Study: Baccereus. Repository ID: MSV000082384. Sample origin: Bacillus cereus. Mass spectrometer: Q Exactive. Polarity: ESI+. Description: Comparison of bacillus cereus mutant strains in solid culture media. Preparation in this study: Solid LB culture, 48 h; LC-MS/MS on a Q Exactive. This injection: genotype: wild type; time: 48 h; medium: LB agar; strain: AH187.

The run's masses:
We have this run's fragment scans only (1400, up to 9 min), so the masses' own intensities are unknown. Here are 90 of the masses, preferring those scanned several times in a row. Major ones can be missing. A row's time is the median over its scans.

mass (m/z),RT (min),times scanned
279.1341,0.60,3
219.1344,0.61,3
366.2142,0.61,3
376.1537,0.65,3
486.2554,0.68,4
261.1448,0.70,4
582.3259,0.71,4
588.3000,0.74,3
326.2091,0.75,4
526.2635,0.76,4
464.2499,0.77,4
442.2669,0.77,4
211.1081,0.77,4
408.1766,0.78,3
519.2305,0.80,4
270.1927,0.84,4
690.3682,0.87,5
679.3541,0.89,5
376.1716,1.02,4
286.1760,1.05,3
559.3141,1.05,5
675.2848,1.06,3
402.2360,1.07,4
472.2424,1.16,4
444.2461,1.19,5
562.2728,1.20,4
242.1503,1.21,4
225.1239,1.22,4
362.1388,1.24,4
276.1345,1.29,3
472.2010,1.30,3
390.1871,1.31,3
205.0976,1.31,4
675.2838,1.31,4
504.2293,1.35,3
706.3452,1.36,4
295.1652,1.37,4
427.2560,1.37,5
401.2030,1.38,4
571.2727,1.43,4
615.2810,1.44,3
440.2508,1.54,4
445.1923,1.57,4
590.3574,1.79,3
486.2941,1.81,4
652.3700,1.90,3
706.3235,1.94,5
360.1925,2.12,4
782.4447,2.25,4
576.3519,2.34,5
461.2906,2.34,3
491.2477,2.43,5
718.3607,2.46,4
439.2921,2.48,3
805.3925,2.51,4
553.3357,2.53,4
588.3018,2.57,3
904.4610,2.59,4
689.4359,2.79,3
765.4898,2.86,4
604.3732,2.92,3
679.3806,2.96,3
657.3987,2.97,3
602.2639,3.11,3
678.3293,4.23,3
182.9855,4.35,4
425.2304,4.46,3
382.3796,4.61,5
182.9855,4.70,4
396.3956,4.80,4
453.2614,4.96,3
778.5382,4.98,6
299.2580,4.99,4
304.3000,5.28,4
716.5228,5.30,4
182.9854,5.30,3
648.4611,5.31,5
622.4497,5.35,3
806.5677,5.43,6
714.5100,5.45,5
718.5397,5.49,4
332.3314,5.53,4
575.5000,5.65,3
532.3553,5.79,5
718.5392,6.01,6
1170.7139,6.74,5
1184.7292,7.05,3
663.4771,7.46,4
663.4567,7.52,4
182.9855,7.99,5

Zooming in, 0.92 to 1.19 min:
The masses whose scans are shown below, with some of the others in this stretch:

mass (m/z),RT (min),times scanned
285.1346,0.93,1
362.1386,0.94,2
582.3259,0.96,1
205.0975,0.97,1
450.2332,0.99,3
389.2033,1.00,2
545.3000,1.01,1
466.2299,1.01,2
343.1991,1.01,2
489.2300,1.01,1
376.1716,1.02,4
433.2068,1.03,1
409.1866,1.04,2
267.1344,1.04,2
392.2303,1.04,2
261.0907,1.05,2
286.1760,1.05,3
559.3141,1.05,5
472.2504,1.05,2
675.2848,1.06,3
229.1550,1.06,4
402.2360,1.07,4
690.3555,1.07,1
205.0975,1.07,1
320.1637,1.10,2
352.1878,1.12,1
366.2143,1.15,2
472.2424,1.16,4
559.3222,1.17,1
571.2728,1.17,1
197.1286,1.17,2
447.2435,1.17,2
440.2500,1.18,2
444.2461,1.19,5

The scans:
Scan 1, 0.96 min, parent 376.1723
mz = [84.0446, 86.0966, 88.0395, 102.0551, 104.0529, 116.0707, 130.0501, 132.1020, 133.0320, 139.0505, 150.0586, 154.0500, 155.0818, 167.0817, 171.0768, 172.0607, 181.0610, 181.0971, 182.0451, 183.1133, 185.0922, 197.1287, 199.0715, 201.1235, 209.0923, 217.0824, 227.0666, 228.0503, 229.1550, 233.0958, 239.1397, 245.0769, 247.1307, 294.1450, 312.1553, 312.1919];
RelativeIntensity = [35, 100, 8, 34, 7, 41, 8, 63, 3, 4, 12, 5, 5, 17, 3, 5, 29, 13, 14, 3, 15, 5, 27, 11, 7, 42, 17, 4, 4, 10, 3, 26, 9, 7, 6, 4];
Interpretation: Tentatively Glu-Asp-Ile, CCC(C)C(NC(=O)C(CC(=O)O)NC(=O)C(N)CCC(=O)O)C(=O)O or a related isomer (C15H25N3O8, [M+H]+). Estimated probability 0.51. Likely class: Polypeptides.
Peak formulas, by exact mass:
  m/z 312.1553 C14H22N3O5+
  m/z 294.1450 C14H20N3O4+
  m/z 245.0769 C9H13N2O6+
  m/z 229.1550 C11H21N2O3+
  m/z 227.0666 C9H11N2O5+
  m/z 217.0824 C8H13N2O5+
  m/z 209.0923 C10H13N2O3+
  m/z 201.1235 C9H17N2O3+
  m/z 199.0715 C8H11N2O4+
  m/z 197.1287 C10H17N2O2+
  m/z 185.0922 C8H13N2O3+
  m/z 182.0451 C8H8NO4+
  m/z 181.0971 C9H13N2O2+
  m/z 181.0610 C8H9N2O3+
  m/z 172.0607 C7H10NO4+
  m/z 167.0817 C8H11N2O2+
  m/z 155.0818 C7H11N2O2+
  m/z 154.0500 C7H8NO3+
  m/z 139.0505 C6H7N2O2+
  m/z 132.1020 C6H14NO2+
  m/z 130.0501 C5H8NO3+
  m/z 116.0707 C5H10NO2+
  m/z 102.0551 C4H8NO2+
  m/z 88.0395 C3H6NO2+
  m/z 86.0966 C5H12N+
  m/z 84.0446 C4H6NO+
Candidates for C15H25N3O8 [M+H]+, with the chance of each:
  Glu-Asp-Ile, CCC(C)C(NC(=O)C(CC(=O)O)NC(=O)C(N)CCC(=O)O)C(=O)O (0.27)
  Glu-Asp-Leu, CC(C)CC(NC(=O)C(CC(=O)O)NC(=O)C(N)CCC(=O)O)C(=O)O (0.08)
  none of these (0.65)

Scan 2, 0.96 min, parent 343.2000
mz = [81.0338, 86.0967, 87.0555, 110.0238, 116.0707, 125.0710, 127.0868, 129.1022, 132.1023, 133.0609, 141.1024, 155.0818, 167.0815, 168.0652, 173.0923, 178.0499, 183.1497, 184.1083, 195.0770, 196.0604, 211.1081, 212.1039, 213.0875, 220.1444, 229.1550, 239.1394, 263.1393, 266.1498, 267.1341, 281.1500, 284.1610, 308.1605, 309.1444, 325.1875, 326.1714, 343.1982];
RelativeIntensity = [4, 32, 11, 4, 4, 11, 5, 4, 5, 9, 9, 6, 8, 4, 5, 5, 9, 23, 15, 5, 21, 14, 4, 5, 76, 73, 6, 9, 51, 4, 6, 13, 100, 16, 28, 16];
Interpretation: Ion formula probably C15H27N4O5+. Estimated probability 0.77.
Peak formulas, by exact mass:
  m/z 343.1982 precursor
  m/z 326.1714 C15H24N3O5+
  m/z 325.1875 C15H25N4O4+
  m/z 308.1605 C15H22N3O4+
  m/z 284.1610 C13H22N3O4+
  m/z 267.1341 C13H19N2O4+
  m/z 266.1498 C13H20N3O3+
  m/z 263.1393 C14H19N2O3+
  m/z 239.1394 C12H19N2O3+
  m/z 229.1550 C11H21N2O3+
  m/z 220.1444 C12H18N3O+
  m/z 212.1039 C9H14N3O3+
  m/z 211.1081 C10H15N2O3+
  m/z 196.0604 C9H10NO4+
  m/z 195.0770 C9H11N2O3+
  m/z 184.1083 C8H14N3O2+
  m/z 183.1497 C10H19N2O+
  m/z 178.0499 C9H8NO3+
  m/z 173.0923 C7H13N2O3+
  m/z 168.0652 C8H10NO3+
  m/z 167.0815 C8H11N2O2+
  m/z 155.0818 C7H11N2O2+
  m/z 141.1024 C7H13N2O+
  m/z 133.0609 C4H9N2O3+
  m/z 132.1023 C6H14NO2+
  m/z 129.1022 C6H13N2O+
  m/z 127.0868 C6H11N2O+
  m/z 125.0710 C6H9N2O+
  m/z 116.0707 C5H10NO2+
  m/z 110.0238 C5H4NO2+
  m/z 87.0555 C3H7N2O+
  m/z 86.0967 C5H12N+
  m/z 81.0338 C5H5O+

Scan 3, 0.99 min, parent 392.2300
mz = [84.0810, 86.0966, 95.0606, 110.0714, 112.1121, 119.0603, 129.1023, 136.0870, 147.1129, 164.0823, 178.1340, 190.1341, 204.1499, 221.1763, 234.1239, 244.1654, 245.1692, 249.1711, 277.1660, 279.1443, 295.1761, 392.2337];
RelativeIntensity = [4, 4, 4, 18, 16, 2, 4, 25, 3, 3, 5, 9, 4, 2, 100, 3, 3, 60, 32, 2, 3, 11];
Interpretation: Small ions: 136.0870 C7H10N3+, 112.1121 C7H14N+, 110.0714 C5H8N3+. Tentative formulas, best first: C19H30N5O4+, score 0.42.

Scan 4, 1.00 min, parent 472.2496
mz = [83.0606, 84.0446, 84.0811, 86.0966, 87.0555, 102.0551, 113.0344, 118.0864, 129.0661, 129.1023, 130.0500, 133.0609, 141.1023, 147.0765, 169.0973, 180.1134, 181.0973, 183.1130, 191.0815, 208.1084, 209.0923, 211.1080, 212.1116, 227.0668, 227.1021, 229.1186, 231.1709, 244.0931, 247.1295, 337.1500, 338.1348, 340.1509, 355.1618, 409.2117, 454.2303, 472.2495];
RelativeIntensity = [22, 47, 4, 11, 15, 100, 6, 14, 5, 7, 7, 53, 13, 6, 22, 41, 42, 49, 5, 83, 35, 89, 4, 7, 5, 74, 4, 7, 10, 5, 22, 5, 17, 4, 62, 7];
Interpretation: Small ions: 169.0973 C8H13N2O2+, 147.0765 C5H11N2O3+, 141.1023 C7H13N2O+, 130.0500 C5H8NO3+, 129.1023 C6H13N2O+, 118.0864 C5H12NO2+, 113.0344 C4H5N2O2+, 102.0551 C4H8NO2+, 87.0555 C3H7N2O+, 86.0966 C5H12N+, 84.0446 C4H6NO+, 83.0606 C4H7N2+.

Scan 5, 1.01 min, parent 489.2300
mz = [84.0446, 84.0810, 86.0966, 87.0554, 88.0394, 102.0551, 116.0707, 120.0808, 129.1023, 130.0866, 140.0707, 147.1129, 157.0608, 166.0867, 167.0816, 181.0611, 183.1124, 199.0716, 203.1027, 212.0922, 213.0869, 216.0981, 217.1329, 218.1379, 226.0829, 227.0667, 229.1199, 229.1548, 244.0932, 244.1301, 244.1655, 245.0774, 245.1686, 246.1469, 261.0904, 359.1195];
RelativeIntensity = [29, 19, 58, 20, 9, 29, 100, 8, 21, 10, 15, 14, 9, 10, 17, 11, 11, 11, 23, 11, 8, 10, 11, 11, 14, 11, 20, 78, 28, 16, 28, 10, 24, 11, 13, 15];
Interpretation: Ion formula probably C19H33N6O9+. Another ion of the same compound would help confirm this. Estimated probability 0.54.
Peak formulas, by exact mass:
  m/z 359.1195 C13H19N4O8+
  m/z 244.1655 C11H22N3O3+
  m/z 244.1301 C10H18N3O4+
  m/z 244.0932 C9H14N3O5+
  m/z 229.1548 C11H21N2O3+
  m/z 229.1199 C11H13N6+
  m/z 227.0667 C9H11N2O5+
  m/z 226.0829 C9H12N3O4+
  m/z 217.1329 C13H17N2O+
  m/z 216.0981 C8H14N3O4+
  m/z 213.0869 C9H13N2O4+
  m/z 212.0922 C10H14NO4+
  m/z 203.1027 C8H15N2O4+
  m/z 199.0716 C8H11N2O4+
  m/z 183.1124 C9H15N2O2+
  m/z 181.0611 C8H9N2O3+
  m/z 167.0816 C8H11N2O2+
  m/z 166.0867 C9H12NO2+
  m/z 157.0608 C6H9N2O3+
  m/z 147.1129 C6H15N2O2+
  m/z 140.0707 C7H10NO2+
  m/z 130.0866 C6H12NO2+
  m/z 129.1023 C6H13N2O+
  m/z 120.0808 C8H10N+
  m/z 116.0707 C5H10NO2+
  m/z 102.0551 C4H8NO2+
  m/z 88.0394 C3H6NO2+
  m/z 87.0554 C3H7N2O+
  m/z 86.0966 C5H12N+
  m/z 84.0810 C5H10N+
  m/z 84.0446 C4H6NO+

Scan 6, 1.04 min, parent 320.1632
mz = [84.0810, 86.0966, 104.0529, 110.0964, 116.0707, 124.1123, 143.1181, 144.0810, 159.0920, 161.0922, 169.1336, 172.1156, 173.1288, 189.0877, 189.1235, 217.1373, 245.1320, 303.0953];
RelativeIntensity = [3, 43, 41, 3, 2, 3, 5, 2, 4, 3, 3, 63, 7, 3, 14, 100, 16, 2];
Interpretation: Tentatively Met-Leu-Gly, CSCCC(N)C(=O)NC(CC(C)C)C(=O)NCC(=O)O or a related isomer (C13H25N3O4S, [M+H]+). Estimated probability 0.51. Likely class: Carboxylic acids and derivatives.
Peak formulas, by exact mass:
  m/z 245.1320 C11H21N2O2S+
  m/z 217.1373 C10H21N2OS+
  m/z 189.1235 C8H17N2O3+
  m/z 173.1288 C8H17N2O2+
  m/z 172.1156 C9H18NS+
  m/z 143.1181 C7H15N2O+
  m/z 104.0529 C4H10NS+
  m/z 86.0966 C5H12N+
Candidates for C13H25N3O4S [M+H]+, with the chance of each:
  Met-Leu-Gly, CSCCC(N)C(=O)NC(CC(C)C)C(=O)NCC(=O)O (0.18)
  Met-Ile-Gly, CCC(C)C(NC(=O)C(N)CCSC)C(=O)NCC(=O)O (0.11)
  none of these (0.71)

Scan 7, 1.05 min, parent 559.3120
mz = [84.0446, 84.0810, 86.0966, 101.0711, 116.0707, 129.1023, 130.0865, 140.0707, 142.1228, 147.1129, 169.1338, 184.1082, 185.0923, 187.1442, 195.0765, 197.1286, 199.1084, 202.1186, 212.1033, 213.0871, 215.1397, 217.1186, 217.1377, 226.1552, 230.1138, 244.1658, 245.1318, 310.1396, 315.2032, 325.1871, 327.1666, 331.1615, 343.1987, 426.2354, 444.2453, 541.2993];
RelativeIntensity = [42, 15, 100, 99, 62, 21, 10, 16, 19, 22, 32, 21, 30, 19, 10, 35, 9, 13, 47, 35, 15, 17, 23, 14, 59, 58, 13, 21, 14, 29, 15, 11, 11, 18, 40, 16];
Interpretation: C24H43N6O9+; most likely C24H42N6O9 as [M+H]+. No structure assigned. This scan alone may not settle the call. Estimated probability 0.72.
Peak formulas, by exact mass:
  m/z 541.2993 C24H41N6O8+
  m/z 444.2453 C19H34N5O7+
  m/z 426.2354 C19H32N5O6+
  m/z 343.1987 C15H27N4O5+
  m/z 331.1615 C13H23N4O6+
  m/z 315.2032 C14H27N4O4+
  m/z 310.1396 C14H20N3O5+
  m/z 245.1318 C19H17+
  m/z 244.1658 C11H22N3O3+
  m/z 230.1138 C9H16N3O4+
  m/z 226.1552 C11H20N3O2+
  m/z 217.1186 C9H17N2O4+
  m/z 215.1397 C10H19N2O3+
  m/z 213.0871 C9H13N2O4+
  m/z 212.1033 C9H14N3O3+
  m/z 202.1186 C8H16N3O3+
  m/z 199.1084 C9H15N2O3+
  m/z 197.1286 C10H17N2O2+
  m/z 195.0765 C9H11N2O3+
  m/z 187.1442 C9H19N2O2+
  m/z 185.0923 C8H13N2O3+
  m/z 184.1082 C8H14N3O2+
  m/z 169.1338 C9H17N2O+
  m/z 147.1129 C6H15N2O2+
  m/z 142.1228 C8H16NO+
  m/z 140.0707 C7H10NO2+
  m/z 130.0865 C6H12NO2+
  m/z 129.1023 C6H13N2O+
  m/z 116.0707 C5H10NO2+
  m/z 101.0711 C4H9N2O+
  m/z 86.0966 C5H12N+
  m/z 84.0810 C5H10N+
  m/z 84.0446 C4H6NO+

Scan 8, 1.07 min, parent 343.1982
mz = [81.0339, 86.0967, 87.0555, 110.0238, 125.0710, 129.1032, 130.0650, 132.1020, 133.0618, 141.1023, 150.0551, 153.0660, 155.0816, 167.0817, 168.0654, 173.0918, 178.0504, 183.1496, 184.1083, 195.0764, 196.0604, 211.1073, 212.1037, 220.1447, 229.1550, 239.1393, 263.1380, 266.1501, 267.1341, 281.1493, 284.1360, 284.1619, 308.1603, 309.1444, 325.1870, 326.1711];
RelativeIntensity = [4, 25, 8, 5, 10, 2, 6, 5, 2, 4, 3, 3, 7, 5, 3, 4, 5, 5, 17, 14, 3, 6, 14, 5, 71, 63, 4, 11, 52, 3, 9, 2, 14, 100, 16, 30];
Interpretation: Ion formula probably C15H27N4O5+. Estimated probability 0.77.
Peak formulas, by exact mass:
  m/z 326.1711 C15H24N3O5+
  m/z 325.1870 C15H25N4O4+
  m/z 308.1603 C15H22N3O4+
  m/z 267.1341 C13H19N2O4+
  m/z 266.1501 C13H20N3O3+
  m/z 239.1393 C12H19N2O3+
  m/z 229.1550 C11H21N2O3+
  m/z 220.1447 C12H18N3O+
  m/z 212.1037 C9H14N3O3+
  m/z 211.1073 C10H15N2O3+
  m/z 195.0764 C9H11N2O3+
  m/z 184.1083 C8H14N3O2+
  m/z 183.1496 C10H19N2O+
  m/z 178.0504 C9H8NO3+
  m/z 167.0817 C8H11N2O2+
  m/z 155.0816 C7H11N2O2+
  m/z 132.1020 C6H14NO2+
  m/z 130.0650 C9H8N+
  m/z 125.0710 C6H9N2O+
  m/z 110.0238 C5H4NO2+
  m/z 87.0555 C3H7N2O+
  m/z 86.0967 C5H12N+

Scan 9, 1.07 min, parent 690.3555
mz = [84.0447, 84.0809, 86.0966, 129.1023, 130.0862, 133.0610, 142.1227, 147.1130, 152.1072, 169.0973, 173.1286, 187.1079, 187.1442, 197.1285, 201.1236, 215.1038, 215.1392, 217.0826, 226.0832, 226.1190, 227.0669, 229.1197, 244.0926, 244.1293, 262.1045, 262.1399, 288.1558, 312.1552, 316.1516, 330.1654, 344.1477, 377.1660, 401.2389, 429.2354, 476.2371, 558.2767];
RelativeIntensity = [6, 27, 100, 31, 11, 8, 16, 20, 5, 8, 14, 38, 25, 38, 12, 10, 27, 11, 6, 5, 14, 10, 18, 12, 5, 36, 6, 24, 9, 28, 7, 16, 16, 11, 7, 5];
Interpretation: Small ions: 173.1286 C8H17N2O2+, 169.0973 C8H13N2O2+, 152.1072 C9H14NO+, 147.1130 C6H15N2O2+, 142.1227 C8H16NO+, 130.0862 C6H12NO2+, 129.1023 C6H13N2O+, 86.0966 C5H12N+, 84.0809 C5H10N+, 84.0447 C4H6NO+. Tentative formulas, best first: C42H48N3O6+, score 0.10.

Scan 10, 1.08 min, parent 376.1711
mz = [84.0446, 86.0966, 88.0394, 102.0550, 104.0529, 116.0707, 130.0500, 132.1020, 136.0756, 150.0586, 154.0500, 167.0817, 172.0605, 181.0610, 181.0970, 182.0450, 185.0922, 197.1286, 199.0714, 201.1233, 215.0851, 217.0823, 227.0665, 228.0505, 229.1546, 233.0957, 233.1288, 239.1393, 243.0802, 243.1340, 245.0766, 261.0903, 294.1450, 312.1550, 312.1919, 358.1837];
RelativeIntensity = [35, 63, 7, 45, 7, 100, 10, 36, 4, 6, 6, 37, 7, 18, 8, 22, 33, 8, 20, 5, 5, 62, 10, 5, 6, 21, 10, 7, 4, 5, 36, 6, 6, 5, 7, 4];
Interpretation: Tentatively Glu-Asp-Ile, CCC(C)C(NC(=O)C(CC(=O)O)NC(=O)C(N)CCC(=O)O)C(=O)O or a related isomer (C15H25N3O8, [M+H]+). Estimated probability 0.51. Likely class: Polypeptides.
Peak formulas, by exact mass:
  m/z 312.1550 C14H22N3O5+
  m/z 294.1450 C14H20N3O4+
  m/z 245.0766 C9H13N2O6+
  m/z 243.1340 C11H19N2O4+
  m/z 239.1393 C12H19N2O3+
  m/z 233.1288 C13H17N2O2+
  m/z 229.1546 C11H21N2O3+
  m/z 228.0505 C9H10NO6+
  m/z 227.0665 C9H11N2O5+
  m/z 217.0823 C8H13N2O5+
  m/z 201.1233 C9H17N2O3+
  m/z 199.0714 C8H11N2O4+
  m/z 197.1286 C10H17N2O2+
  m/z 185.0922 C8H13N2O3+
  m/z 182.0450 C8H8NO4+
  m/z 181.0970 C9H13N2O2+
  m/z 181.0610 C8H9N2O3+
  m/z 172.0605 C7H10NO4+
  m/z 167.0817 C8H11N2O2+
  m/z 154.0500 C7H8NO3+
  m/z 136.0756 C8H10NO+
  m/z 132.1020 C6H14NO2+
  m/z 130.0500 C5H8NO3+
  m/z 116.0707 C5H10NO2+
  m/z 102.0550 C4H8NO2+
  m/z 88.0394 C3H6NO2+
  m/z 86.0966 C5H12N+
  m/z 84.0446 C4H6NO+
Candidates for C15H25N3O8 [M+H]+, with the chance of each:
  Glu-Asp-Ile, CCC(C)C(NC(=O)C(CC(=O)O)NC(=O)C(N)CCC(=O)O)C(=O)O (0.27)
  Glu-Asp-Leu, CC(C)CC(NC(=O)C(CC(=O)O)NC(=O)C(N)CCC(=O)O)C(=O)O (0.08)
  none of these (0.65)

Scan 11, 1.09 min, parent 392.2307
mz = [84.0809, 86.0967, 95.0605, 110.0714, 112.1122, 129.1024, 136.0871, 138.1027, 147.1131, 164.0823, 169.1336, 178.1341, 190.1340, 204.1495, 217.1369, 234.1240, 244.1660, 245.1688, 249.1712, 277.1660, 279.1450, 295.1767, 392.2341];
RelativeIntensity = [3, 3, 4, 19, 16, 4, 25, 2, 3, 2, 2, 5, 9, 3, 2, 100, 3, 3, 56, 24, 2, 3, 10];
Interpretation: Small ions: 136.0871 C7H10N3+, 112.1122 C7H14N+, 110.0714 C5H8N3+. Tentative formulas, best first: C19H30N5O4+, score 0.15.

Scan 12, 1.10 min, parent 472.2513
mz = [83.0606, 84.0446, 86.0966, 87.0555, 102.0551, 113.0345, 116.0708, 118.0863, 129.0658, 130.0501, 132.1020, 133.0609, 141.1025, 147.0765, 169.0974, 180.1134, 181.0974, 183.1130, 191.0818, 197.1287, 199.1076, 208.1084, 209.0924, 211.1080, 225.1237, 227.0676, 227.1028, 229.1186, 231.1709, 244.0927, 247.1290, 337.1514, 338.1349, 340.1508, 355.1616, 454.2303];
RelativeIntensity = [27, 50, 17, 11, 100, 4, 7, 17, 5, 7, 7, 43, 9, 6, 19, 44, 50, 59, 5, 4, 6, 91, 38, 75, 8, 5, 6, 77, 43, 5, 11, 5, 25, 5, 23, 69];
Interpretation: Small ions: 169.0974 C8H13N2O2+, 147.0765 C5H11N2O3+, 141.1025 C7H13N2O+, 132.1020 C6H14NO2+, 130.0501 C5H8NO3+, 118.0863 C5H12NO2+, 116.0708 C5H10NO2+, 102.0551 C4H8NO2+, 87.0555 C3H7N2O+, 86.0966 C5H12N+, 84.0446 C4H6NO+, 83.0606 C4H7N2+.

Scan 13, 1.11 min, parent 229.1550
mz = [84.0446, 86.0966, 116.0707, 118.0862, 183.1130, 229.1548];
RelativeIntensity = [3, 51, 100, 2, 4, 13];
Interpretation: Tentatively H-Ile-Pro-OH, CCC(C)C(N)C(=O)N1CCCC1C(=O)O or a related isomer (C11H20N2O3, [M+H]+). Estimated probability 0.51. Likely class: Carboxylic acids and derivatives.
Peak formulas, by exact mass:
  m/z 229.1548 precursor
  m/z 183.1130 C9H15N2O2+
  m/z 116.0707 C5H10NO2+
  m/z 86.0966 C5H12N+
Candidates for C11H20N2O3 [M+H]+, with the chance of each:
  H-Ile-Pro-OH, CCC(C)C(N)C(=O)N1CCCC1C(=O)O (0.18)
  Leucylproline, CC(C)CC(N)C(=O)N1CCCC1C(=O)O (0.14)
  none of these (0.68)

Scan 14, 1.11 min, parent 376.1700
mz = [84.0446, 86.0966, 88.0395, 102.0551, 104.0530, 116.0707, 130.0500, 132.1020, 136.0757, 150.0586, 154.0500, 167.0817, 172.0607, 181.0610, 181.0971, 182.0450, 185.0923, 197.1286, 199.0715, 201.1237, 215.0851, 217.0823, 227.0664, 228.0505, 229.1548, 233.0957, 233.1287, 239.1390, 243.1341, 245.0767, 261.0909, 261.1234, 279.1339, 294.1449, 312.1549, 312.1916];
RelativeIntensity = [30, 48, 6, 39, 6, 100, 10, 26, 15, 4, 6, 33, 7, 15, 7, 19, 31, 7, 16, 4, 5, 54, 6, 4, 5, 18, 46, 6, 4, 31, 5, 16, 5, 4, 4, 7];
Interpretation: Small ions: 167.0817 C8H11N2O2+, 154.0500 C7H8NO3+, 136.0757 C8H10NO+, 132.1020 C6H14NO2+, 130.0500 C5H8NO3+, 116.0707 C5H10NO2+, 102.0551 C4H8NO2+, 88.0395 C3H6NO2+, 86.0966 C5H12N+, 84.0446 C4H6NO+. Tentative formulas, best first: C13H27N3NaO8+, score 0.22.

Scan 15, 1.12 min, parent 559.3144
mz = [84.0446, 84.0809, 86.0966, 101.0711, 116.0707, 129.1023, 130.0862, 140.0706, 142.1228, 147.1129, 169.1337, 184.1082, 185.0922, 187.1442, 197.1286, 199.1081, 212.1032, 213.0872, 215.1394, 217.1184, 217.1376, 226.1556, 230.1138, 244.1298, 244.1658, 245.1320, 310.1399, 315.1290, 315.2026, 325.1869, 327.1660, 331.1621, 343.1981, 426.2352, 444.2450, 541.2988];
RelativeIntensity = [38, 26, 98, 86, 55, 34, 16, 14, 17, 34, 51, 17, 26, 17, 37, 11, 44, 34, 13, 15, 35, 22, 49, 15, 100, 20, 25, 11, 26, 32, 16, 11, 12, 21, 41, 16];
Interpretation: Small ions: 169.1337 C9H17N2O+, 147.1129 C6H15N2O2+, 142.1228 C8H16NO+, 140.0706 C7H10NO2+, 130.0862 C6H12NO2+, 129.1023 C6H13N2O+, 116.0707 C5H10NO2+, 101.0711 C4H9N2O+, 86.0966 C5H12N+, 84.0809 C5H10N+, 84.0446 C4H6NO+. Tentative formulas, best first: C29H43N4O7+, score 0.08.

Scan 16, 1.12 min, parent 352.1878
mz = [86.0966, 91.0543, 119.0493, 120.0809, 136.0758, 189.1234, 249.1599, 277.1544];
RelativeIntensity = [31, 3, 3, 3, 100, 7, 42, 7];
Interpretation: Tentatively Tyr-Leu-Gly, CC(C)CC(NC(=O)C(N)Cc1ccc(O)cc1)C(=O)NCC(=O)O or a related isomer (C17H25N3O5, [M+H]+). Estimated probability 0.53.
Peak formulas, by exact mass:
  m/z 277.1544 C15H21N2O3+
  m/z 249.1599 C14H21N2O2+
  m/z 189.1234 C8H17N2O3+
  m/z 136.0758 C8H10NO+
  m/z 86.0966 C5H12N+
Candidates for C17H25N3O5 [M+H]+, with the chance of each:
  Tyr-Leu-Gly, CC(C)CC(NC(=O)C(N)Cc1ccc(O)cc1)C(=O)NCC(=O)O (0.40)
  Tyr-Ile-Gly, CCC(C)C(NC(=O)C(N)Cc1ccc(O)cc1)C(=O)NCC(=O)O (0.11)
  none of these (0.49)

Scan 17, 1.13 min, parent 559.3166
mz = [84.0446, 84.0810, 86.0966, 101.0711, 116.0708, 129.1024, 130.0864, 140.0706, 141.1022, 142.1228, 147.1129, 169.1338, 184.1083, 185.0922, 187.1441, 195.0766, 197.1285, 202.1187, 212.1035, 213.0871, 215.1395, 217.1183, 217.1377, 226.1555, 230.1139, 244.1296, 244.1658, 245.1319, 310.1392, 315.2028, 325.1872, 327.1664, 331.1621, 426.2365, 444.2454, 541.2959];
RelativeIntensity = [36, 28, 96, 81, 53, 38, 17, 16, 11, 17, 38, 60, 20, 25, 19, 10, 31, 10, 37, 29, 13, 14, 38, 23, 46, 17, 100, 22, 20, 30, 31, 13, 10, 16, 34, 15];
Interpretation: Small ions: 169.1338 C9H17N2O+, 147.1129 C6H15N2O2+, 142.1228 C8H16NO+, 141.1022 C7H13N2O+, 140.0706 C7H10NO2+, 130.0864 C6H12NO2+, 129.1024 C6H13N2O+, 116.0708 C5H10NO2+, 101.0711 C4H9N2O+, 86.0966 C5H12N+, 84.0810 C5H10N+, 84.0446 C4H6NO+. Tentative formulas, best first: C26H47N4O7S+, score 0.20.

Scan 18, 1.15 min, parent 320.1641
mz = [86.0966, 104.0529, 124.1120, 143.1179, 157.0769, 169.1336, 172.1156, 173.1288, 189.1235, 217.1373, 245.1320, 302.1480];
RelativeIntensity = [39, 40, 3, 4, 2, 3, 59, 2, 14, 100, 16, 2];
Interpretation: Tentatively Met-Leu-Gly, CSCCC(N)C(=O)NC(CC(C)C)C(=O)NCC(=O)O or a related isomer (C13H25N3O4S, [M+H]+). Estimated probability 0.51. Likely class: Carboxylic acids and derivatives.
Peak formulas, by exact mass:
  m/z 245.1320 C11H21N2O2S+
  m/z 217.1373 C10H21N2OS+
  m/z 189.1235 C8H17N2O3+
  m/z 172.1156 C9H18NS+
  m/z 143.1179 C7H15N2O+
  m/z 104.0529 C4H10NS+
  m/z 86.0966 C5H12N+
Candidates for C13H25N3O4S [M+H]+, with the chance of each:
  Met-Leu-Gly, CSCCC(N)C(=O)NC(CC(C)C)C(=O)NCC(=O)O (0.19)
  Met-Ile-Gly, CCC(C)C(NC(=O)C(N)CCSC)C(=O)NCC(=O)O (0.11)
  none of these (0.70)

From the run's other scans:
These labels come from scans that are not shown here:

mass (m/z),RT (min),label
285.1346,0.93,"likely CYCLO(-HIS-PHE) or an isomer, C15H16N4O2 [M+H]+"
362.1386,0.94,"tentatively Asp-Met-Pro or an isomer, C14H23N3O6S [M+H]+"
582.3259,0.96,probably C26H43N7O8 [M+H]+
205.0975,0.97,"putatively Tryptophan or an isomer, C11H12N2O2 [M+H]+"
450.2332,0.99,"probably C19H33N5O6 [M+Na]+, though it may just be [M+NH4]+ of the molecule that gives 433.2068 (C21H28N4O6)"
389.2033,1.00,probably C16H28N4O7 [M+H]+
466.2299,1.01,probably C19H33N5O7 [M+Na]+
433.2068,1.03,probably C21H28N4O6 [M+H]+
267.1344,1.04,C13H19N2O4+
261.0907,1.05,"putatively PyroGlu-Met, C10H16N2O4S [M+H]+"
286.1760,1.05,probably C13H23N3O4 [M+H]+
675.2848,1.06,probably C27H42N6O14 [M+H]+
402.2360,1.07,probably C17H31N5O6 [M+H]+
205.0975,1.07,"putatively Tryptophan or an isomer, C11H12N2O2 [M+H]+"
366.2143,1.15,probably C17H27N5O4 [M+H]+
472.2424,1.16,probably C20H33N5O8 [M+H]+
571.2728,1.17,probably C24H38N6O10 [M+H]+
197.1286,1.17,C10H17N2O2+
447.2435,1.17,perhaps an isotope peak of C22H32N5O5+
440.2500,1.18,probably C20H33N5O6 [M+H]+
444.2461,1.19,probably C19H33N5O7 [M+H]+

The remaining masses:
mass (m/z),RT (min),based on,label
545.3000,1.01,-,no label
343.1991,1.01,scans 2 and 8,tentatively C15H27N4O5+
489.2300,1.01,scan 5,tentatively C19H33N6O9+
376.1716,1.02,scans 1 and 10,"tentatively Glu-Asp-Ile or an isomer, C15H25N3O8 [M+H]+"
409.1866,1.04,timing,probably [2M+H]+ of the molecule that gives 205.0975 (putatively Tryptophan or an isomer)
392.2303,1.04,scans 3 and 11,no label
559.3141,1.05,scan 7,probably C24H42N6O9 [M+H]+
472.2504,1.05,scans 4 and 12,no label
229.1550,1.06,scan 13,"tentatively H-Ile-Pro-OH or an isomer, C11H20N2O3 [M+H]+"
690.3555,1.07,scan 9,no label
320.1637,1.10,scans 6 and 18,"tentatively Met-Leu-Gly or an isomer, C13H25N3O4S [M+H]+"
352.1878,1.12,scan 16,"tentatively Tyr-Leu-Gly or an isomer, C17H25N3O5 [M+H]+"
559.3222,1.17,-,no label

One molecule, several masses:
- At 0.97 min, 2 masses probably come from one molecule, putatively Tryptophan or an isomer (C11H12N2O2): 205.0975 [M+H]+ and 409.1866 [2M+H]+.